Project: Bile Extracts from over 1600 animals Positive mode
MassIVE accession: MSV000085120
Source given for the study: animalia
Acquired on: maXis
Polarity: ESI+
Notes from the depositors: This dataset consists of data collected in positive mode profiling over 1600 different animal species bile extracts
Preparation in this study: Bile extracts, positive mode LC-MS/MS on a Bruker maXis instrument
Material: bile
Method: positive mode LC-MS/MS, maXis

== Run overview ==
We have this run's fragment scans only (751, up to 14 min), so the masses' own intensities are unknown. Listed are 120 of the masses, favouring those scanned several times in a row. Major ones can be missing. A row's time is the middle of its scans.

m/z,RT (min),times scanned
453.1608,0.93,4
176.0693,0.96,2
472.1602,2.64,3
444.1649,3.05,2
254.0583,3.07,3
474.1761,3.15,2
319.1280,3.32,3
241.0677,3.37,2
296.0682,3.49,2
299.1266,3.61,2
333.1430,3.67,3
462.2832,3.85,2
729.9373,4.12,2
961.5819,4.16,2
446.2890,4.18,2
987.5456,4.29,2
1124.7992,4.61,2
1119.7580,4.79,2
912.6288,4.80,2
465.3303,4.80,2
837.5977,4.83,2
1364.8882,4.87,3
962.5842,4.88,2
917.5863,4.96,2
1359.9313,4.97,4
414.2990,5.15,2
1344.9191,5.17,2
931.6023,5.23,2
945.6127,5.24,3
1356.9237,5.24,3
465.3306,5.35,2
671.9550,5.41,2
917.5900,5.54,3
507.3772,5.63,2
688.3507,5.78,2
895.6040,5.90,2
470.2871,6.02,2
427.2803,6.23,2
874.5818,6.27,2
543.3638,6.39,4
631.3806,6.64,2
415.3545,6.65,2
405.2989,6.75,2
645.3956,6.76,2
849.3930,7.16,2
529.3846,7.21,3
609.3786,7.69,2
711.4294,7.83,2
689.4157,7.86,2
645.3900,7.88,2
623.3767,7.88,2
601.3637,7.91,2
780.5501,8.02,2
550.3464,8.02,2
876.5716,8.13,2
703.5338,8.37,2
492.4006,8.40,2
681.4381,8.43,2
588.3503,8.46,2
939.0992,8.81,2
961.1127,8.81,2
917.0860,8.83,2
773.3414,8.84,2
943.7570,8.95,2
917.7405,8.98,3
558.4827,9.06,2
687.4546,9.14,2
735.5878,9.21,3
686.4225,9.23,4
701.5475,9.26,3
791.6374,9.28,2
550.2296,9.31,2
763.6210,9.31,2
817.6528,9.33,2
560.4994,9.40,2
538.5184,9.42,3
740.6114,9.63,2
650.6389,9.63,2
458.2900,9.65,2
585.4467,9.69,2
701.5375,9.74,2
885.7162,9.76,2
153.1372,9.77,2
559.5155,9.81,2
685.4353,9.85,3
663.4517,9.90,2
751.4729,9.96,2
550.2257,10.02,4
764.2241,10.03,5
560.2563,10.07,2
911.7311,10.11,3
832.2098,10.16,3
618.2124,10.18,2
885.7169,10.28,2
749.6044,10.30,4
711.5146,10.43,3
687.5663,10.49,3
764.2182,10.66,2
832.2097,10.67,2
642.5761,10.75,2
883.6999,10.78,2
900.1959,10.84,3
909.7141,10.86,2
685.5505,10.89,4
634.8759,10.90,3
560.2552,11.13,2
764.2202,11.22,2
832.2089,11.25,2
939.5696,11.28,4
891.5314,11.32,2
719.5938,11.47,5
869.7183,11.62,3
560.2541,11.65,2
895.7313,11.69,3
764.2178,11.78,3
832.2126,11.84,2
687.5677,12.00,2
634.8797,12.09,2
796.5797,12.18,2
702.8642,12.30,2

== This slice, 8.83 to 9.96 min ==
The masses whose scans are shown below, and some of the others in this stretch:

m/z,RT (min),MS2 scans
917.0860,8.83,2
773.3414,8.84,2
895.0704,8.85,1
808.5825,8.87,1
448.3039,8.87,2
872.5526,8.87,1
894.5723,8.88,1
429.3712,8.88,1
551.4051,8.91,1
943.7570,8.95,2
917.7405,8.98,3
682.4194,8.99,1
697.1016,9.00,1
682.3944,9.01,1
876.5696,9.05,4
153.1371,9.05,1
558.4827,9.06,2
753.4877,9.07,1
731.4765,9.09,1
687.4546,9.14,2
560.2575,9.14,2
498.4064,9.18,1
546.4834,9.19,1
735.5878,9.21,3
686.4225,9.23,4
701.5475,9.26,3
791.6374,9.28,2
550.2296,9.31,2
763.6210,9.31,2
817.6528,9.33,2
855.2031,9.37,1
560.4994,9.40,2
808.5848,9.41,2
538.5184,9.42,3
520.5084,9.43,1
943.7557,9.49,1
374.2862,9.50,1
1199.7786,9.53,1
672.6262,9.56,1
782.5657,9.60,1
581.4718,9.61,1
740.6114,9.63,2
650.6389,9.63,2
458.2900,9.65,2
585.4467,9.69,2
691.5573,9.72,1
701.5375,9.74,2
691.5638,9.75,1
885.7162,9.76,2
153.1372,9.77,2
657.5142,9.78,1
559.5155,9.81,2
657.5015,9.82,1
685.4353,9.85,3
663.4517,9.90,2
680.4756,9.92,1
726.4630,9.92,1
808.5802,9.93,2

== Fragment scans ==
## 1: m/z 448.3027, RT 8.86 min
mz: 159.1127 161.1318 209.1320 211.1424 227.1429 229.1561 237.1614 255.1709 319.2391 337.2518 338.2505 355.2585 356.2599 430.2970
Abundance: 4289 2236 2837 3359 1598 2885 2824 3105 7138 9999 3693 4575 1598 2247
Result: Composition C26H42NO5+; not identified further. (p = 1.00). Class: Steroids and steroid derivatives.
Fragment ions: 161.1318 C12H17+; 209.1320 C16H17+; 227.1429 C16H19O+; 229.1561 C16H21O+; 237.1614 C18H21+; 255.1709 C18H23O+ (loss of C8H19NO4); 319.2391 C24H31+; 337.2518 C24H33O+; 355.2585 C24H35O2+ (loss of C2H7NO3); 430.2970 C26H40NO4+ (loss of H2O)

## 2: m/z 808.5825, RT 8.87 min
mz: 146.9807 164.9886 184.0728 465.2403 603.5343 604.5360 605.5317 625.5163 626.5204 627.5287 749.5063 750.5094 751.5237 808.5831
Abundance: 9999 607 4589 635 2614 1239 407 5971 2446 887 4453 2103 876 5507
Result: Ion formula probably C46H83NO8P+. (p = 0.83). Class: Glycerophospholipids. This scan alone may not settle the call.
Fragment ions: 184.0728 C5H15NO4P+; 465.2403 C25H38O6P+; 603.5343 C39H71O4+; 749.5063 C43H74O8P+ (loss of C3H9N); 751.5237 C43H76O8P+ (loss of C3H7N)

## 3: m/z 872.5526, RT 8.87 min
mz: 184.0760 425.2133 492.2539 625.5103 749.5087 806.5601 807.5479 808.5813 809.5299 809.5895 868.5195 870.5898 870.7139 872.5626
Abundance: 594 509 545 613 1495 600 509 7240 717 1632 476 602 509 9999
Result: Ion formula probably C48H84KNO8P+. Another ion of the same compound would help confirm this.

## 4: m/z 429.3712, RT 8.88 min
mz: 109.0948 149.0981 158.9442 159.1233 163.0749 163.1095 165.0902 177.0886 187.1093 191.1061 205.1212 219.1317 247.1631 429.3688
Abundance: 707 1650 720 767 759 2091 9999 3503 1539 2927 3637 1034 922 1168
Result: Composition C29H49O2+; not identified further. This scan alone may not settle the call. (p = 0.96).
Fragment ions: 163.0749 C10H11O2+; 163.1095 C11H15O+; 165.0902 C10H13O2+; 177.0886 C11H13O2+; 187.1093 C13H15O+; 191.1061 C12H15O2+; 205.1212 C13H17O2+; 429.3688 C29H49O2+ precursor

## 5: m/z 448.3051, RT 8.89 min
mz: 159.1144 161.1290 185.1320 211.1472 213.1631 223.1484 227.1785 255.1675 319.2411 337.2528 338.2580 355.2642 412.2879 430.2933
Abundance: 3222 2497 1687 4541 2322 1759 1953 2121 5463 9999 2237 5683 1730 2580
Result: Composition C26H42NO5+; not identified further. (p = 1.00). Class: Steroids and steroid derivatives.
Fragment ions: 185.1320 C14H17+; 211.1472 C16H19+; 213.1631 C16H21+; 223.1484 C17H19+; 227.1785 C17H23+; 319.2411 C24H31+; 337.2528 C24H33O+; 355.2642 C24H35O2+ (loss of C2H7NO3); 430.2933 C26H40NO4+ (loss of H2O)

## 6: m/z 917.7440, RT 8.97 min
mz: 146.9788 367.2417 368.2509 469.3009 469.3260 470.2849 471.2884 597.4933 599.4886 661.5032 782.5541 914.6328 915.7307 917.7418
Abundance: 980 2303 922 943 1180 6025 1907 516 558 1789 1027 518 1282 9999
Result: Ion formula probably C58H100NaO6+. The selected precursor is its M+2 isotope peak.

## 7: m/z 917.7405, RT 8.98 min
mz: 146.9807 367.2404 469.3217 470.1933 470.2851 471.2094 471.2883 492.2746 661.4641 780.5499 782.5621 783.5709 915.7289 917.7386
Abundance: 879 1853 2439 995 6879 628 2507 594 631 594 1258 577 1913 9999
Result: Ion formula probably C58H100NaO6+. The selected precursor is its M+2 isotope peak.

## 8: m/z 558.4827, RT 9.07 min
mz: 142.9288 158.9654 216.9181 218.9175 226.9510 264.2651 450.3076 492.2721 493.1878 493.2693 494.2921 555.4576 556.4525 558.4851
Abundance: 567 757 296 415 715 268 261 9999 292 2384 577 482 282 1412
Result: Ion formula probably C36H64NO3+. This scan alone may not settle the call. Much of the strong signal is not assigned to this ion.

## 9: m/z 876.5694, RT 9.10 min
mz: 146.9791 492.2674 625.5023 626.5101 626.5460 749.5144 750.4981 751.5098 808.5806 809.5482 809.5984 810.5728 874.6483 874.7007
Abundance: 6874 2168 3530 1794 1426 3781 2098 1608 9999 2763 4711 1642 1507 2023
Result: Ion formula probably C47H84NNaO10P+. Another ion of the same compound would help confirm this. (p = 0.50)

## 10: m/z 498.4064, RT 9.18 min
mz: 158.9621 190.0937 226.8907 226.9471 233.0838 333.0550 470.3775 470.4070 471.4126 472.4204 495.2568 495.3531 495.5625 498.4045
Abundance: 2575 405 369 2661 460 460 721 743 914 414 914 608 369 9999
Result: Ion formula probably C31H57KNO+. Another ion of the same compound would help confirm this.

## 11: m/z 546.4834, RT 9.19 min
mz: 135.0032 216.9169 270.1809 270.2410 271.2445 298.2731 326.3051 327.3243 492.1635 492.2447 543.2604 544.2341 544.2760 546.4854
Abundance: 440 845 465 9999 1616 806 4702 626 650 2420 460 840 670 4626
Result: Probably Cer 35:4;O2, C35H63NO3, as [M+H]+. This scan alone may not settle the call. (p = 0.71).
Fragment ions: 270.2410 C16H32NO2+; 298.2731 C18H36NO2+; 326.3051 C20H40NO2+; 327.3243 C21H43O2+; 546.4854 C35H64NO3+ precursor

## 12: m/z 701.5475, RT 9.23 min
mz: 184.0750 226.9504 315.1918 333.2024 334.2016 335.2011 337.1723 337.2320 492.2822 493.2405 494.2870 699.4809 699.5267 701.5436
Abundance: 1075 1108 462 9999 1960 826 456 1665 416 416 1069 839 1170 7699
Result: C45H74NaO4+; most likely C45H74O4 as [M+Na]+. No structure assigned. This scan alone may not settle the call. (p = 0.74).
Fragment ions: 335.2011 C23H27O2+; 337.2320 C18H34NaO4+; 701.5436 C45H74NaO4+ precursor

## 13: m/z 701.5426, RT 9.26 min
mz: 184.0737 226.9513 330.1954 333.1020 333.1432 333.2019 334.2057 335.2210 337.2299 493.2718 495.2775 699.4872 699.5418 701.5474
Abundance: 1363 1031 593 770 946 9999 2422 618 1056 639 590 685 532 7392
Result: C45H74NaO4+; most likely C45H74O4 as [M+Na]+. No structure assigned. This scan alone may not settle the call. (p = 0.74).
Fragment ions: 333.1432 C20H22NaO3+; 335.2210 C20H31O4+; 337.2299 C18H34NaO4+; 701.5474 C45H74NaO4+ precursor

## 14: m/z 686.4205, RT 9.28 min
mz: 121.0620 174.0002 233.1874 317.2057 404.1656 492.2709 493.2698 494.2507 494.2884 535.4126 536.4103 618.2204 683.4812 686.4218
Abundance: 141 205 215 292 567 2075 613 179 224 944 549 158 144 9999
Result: Candidate ion formulas, none certain: C37H61NNaO9+ 0.08.

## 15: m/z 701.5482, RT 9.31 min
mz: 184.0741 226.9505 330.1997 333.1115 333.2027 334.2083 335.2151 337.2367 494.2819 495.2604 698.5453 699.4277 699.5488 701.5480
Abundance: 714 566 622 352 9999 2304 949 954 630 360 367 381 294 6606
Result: C45H74NaO4+; most likely C45H74O4 as [M+Na]+. No structure assigned. This scan alone may not settle the call. (p = 0.74).
Fragment ions: 335.2151 C18H32NaO4+; 337.2367 C20H33O4+; 701.5480 C45H74NaO4+ precursor

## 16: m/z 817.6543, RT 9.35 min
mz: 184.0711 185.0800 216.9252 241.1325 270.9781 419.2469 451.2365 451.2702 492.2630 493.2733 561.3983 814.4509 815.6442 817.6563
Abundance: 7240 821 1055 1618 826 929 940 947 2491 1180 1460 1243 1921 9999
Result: Ion formula probably C47H91N2NaO5P+. Another ion of the same compound would help confirm this.

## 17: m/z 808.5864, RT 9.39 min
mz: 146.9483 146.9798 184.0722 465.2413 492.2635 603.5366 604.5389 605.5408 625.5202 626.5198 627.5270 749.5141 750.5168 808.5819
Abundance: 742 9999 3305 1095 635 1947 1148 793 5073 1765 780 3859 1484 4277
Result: Composition C44H84NNaO8P+; not identified further. (p = 0.95). Class: Glycerophospholipids.
Fragment ions: 146.9483 C3O5P+; 146.9798 C2H5NaO4P+; 492.2635 C21H44NNaO8P+; 603.5366 C39H71O4+; 808.5819 C44H84NNaO8P+ precursor

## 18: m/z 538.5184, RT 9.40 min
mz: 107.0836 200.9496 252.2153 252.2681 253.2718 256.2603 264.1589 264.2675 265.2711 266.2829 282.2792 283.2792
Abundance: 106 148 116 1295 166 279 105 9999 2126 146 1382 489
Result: Cer 18:1;O2/16:0, C34H67NO3, [M+H]+; ceramide by its class-specific fragments.
Fragment ions: 252.2681 C17H34N+; 264.2675 C18H34N+; 282.2792 C18H36NO+

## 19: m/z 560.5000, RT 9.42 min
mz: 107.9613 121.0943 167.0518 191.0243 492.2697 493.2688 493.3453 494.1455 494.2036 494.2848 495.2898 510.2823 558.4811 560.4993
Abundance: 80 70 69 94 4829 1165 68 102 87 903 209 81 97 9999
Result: Comes out with scan 18, and the two masses fit one molecule, C34H67NO3, as [M+H]+ there and [M+Na]+ here. From this scan alone: Ion formula probably C36H66NO3+. This scan alone may not settle the call.

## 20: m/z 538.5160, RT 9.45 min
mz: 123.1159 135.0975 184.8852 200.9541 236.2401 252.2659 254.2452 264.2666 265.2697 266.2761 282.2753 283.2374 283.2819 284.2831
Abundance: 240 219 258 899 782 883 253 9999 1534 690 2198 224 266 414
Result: ceramide; Cer 18:1;O2/16:0; C34H67NO3; [M+H]+.
Fragment ions: 252.2659 C17H34N+; 264.2666 C18H34N+; 282.2753 C18H36NO+

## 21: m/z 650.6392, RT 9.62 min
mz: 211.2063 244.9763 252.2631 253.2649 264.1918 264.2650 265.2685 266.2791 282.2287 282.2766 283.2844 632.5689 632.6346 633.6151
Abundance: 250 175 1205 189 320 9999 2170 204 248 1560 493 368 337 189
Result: Lipid: Cer 18:1;O2/24:0 (C42H83NO3, [M+H]+).
Fragment ions: 264.2650 C18H34N+; 282.2766 C18H36NO+

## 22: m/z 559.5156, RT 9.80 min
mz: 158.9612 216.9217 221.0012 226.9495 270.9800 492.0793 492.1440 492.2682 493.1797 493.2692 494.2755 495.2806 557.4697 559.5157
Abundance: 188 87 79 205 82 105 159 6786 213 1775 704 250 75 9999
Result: Composition C34H68N2NaO2+; not identified further. Another ion of the same compound would help confirm this.

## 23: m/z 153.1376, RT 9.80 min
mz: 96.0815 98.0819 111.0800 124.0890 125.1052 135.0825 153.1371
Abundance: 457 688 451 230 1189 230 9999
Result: Composition C9H17N2+; not identified further. (p = 0.92). Class: Azepanes.
Fragment ions: 96.0815 C6H10N+ (loss of C3H7N); 125.1052 C7H13N2+ (loss of C2H4); 153.1371 C9H17N2+ precursor

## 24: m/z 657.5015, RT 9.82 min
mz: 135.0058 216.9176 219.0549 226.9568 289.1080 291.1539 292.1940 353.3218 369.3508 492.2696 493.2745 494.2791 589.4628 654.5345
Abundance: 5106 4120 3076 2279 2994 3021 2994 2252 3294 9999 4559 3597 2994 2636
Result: Ion formula probably C39H70NaO6+. This scan alone may not settle the call.

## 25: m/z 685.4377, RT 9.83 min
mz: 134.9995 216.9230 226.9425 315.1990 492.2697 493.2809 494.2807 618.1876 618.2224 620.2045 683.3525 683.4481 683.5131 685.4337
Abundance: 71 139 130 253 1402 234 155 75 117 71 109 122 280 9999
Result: C42H63NaO4P+; most likely C42H63O4P as [M+Na]+. No structure assigned. Another ion of the same compound would help confirm this. (p = 0.81)

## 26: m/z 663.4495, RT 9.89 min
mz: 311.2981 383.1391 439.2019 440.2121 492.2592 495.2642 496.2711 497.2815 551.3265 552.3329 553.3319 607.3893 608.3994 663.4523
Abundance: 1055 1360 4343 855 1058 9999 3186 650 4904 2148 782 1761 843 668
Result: Comes out with scan 25, and together they fit one molecule, C42H63O4P, as [M+Na]+ there and [M+H]+ here. [M+H]+ of C42H63O4P. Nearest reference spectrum Tris(2,4-di-tert-butylphenyl)phosphate, CC(C)(C)c1ccc(OP(=O)(Oc2ccc(C(C)(C)C)cc2C(C)(C)C)Oc2ccc(C(C)(C)C)cc2C(C)(C)C)c(C(C)(C)C)c1; the fit is partial, so an isomer is as likely. Class: Organic acids and derivatives / Organic phosphoric acids and derivatives.
Fragment ions: 383.1391 C22H24O4P+; 439.2019 C26H32O4P+; 495.2642 C30H40O4P+ (loss of C12H24); 551.3265 C34H48O4P+ (loss of C8H16); 607.3893 C38H56O4P+ (loss of C4H8); 663.4523 C42H64O4P+ precursor

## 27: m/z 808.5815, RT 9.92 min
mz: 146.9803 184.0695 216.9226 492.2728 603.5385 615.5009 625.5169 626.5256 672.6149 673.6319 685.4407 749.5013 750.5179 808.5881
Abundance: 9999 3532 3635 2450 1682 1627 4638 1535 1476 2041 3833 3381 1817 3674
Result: Ion formula probably C46H83NO8P+. This scan alone may not settle the call.

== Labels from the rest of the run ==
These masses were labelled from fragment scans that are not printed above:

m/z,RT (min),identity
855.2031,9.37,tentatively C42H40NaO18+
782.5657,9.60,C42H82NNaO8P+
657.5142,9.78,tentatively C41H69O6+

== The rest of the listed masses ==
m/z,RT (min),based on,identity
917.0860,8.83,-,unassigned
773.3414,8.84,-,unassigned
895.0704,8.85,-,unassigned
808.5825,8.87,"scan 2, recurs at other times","tentatively C46H83NO8P+ (perhaps background, or a peak's tail)"
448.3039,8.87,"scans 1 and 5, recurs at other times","C26H42NO5+ (perhaps background, or a peak's tail)"
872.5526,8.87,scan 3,tentatively C48H84KNO8P+
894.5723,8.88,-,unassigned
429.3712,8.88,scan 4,probably C29H49O2+
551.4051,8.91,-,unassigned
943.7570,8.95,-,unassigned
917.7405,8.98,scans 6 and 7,perhaps an isotope peak of C58H100NaO6+
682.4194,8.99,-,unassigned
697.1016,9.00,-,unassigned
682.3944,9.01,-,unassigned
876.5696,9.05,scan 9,tentatively C47H84NNaO10P+
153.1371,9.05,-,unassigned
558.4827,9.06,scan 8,tentatively C36H64NO3+ (the spectrum may be mixed)
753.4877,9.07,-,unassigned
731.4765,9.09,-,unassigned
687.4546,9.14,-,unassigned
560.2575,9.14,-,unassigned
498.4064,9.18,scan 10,tentatively C31H57KNO+
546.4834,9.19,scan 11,"likely Cer 35:4;O2, C35H63NO3 [M+H]+"
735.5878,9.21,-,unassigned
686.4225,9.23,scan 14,unassigned
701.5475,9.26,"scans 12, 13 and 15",probably C45H74O4 [M+Na]+
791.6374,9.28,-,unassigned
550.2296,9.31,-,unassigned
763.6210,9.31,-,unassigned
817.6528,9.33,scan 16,tentatively C47H91N2NaO5P+
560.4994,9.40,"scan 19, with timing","tentatively C36H66NO3+, though it may just be [M+Na]+ of the molecule that gives 538.5184 (Cer 18:1;O2/16:0)"
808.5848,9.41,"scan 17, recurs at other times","C44H84NNaO8P+ (perhaps background, or a peak's tail)"
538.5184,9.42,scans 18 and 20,"Cer 18:1;O2/16:0, C34H67NO3 [M+H]+"
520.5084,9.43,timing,probably [M+H-H2O]+ of the molecule that gives 538.5184 (Cer 18:1;O2/16:0)
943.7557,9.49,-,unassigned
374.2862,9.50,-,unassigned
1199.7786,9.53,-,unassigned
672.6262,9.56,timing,probably [M+Na]+ of the molecule that gives 650.6389 (Cer 18:1;O2/24:0)
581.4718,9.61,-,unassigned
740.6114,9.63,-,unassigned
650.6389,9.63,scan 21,"Cer 18:1;O2/24:0, C42H83NO3 [M+H]+"
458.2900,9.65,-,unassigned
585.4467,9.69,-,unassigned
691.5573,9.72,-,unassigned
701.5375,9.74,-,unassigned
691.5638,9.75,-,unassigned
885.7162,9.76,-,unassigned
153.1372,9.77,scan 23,C9H17N2+
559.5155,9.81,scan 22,probably C34H68N2NaO2+
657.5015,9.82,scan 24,tentatively C39H70NaO6+
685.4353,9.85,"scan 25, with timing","probably [M+Na]+ of the molecule that gives 663.4517 (tentatively Tris(2,4-di-tert-butylphenyl)phosphate or an isomer), usually a lab contaminant"
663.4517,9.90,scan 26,"tentatively Tris(2,4-di-tert-butylphenyl)phosphate or an isomer, C42H63O4P [M+H]+, usually a lab contaminant"
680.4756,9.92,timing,"probably [M+NH4]+ of the molecule that gives 663.4517 (tentatively Tris(2,4-di-tert-butylphenyl)phosphate or an isomer), usually a lab contaminant"
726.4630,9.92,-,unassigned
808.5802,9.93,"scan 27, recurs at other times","tentatively C46H83NO8P+ (perhaps background, or a peak's tail)"

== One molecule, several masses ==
- At 9.42 min, 2 masses probably come from one molecule, Cer 18:1;O2/16:0 (C34H67NO3): 538.5184 [M+H]+ and 520.5084 [M+H-H2O]+.
- At 9.63 min, 2 masses probably come from one molecule, Cer 18:1;O2/24:0 (C42H83NO3): 650.6389 [M+H]+ and 672.6262 [M+Na]+.
- At 9.90 min, 3 masses probably come from one molecule, tentatively Tris(2,4-di-tert-butylphenyl)phosphate or an isomer (C42H63O4P), usually a lab contaminant: 663.4517 [M+H]+, 685.4353 [M+Na]+ and 680.4756 [M+NH4]+.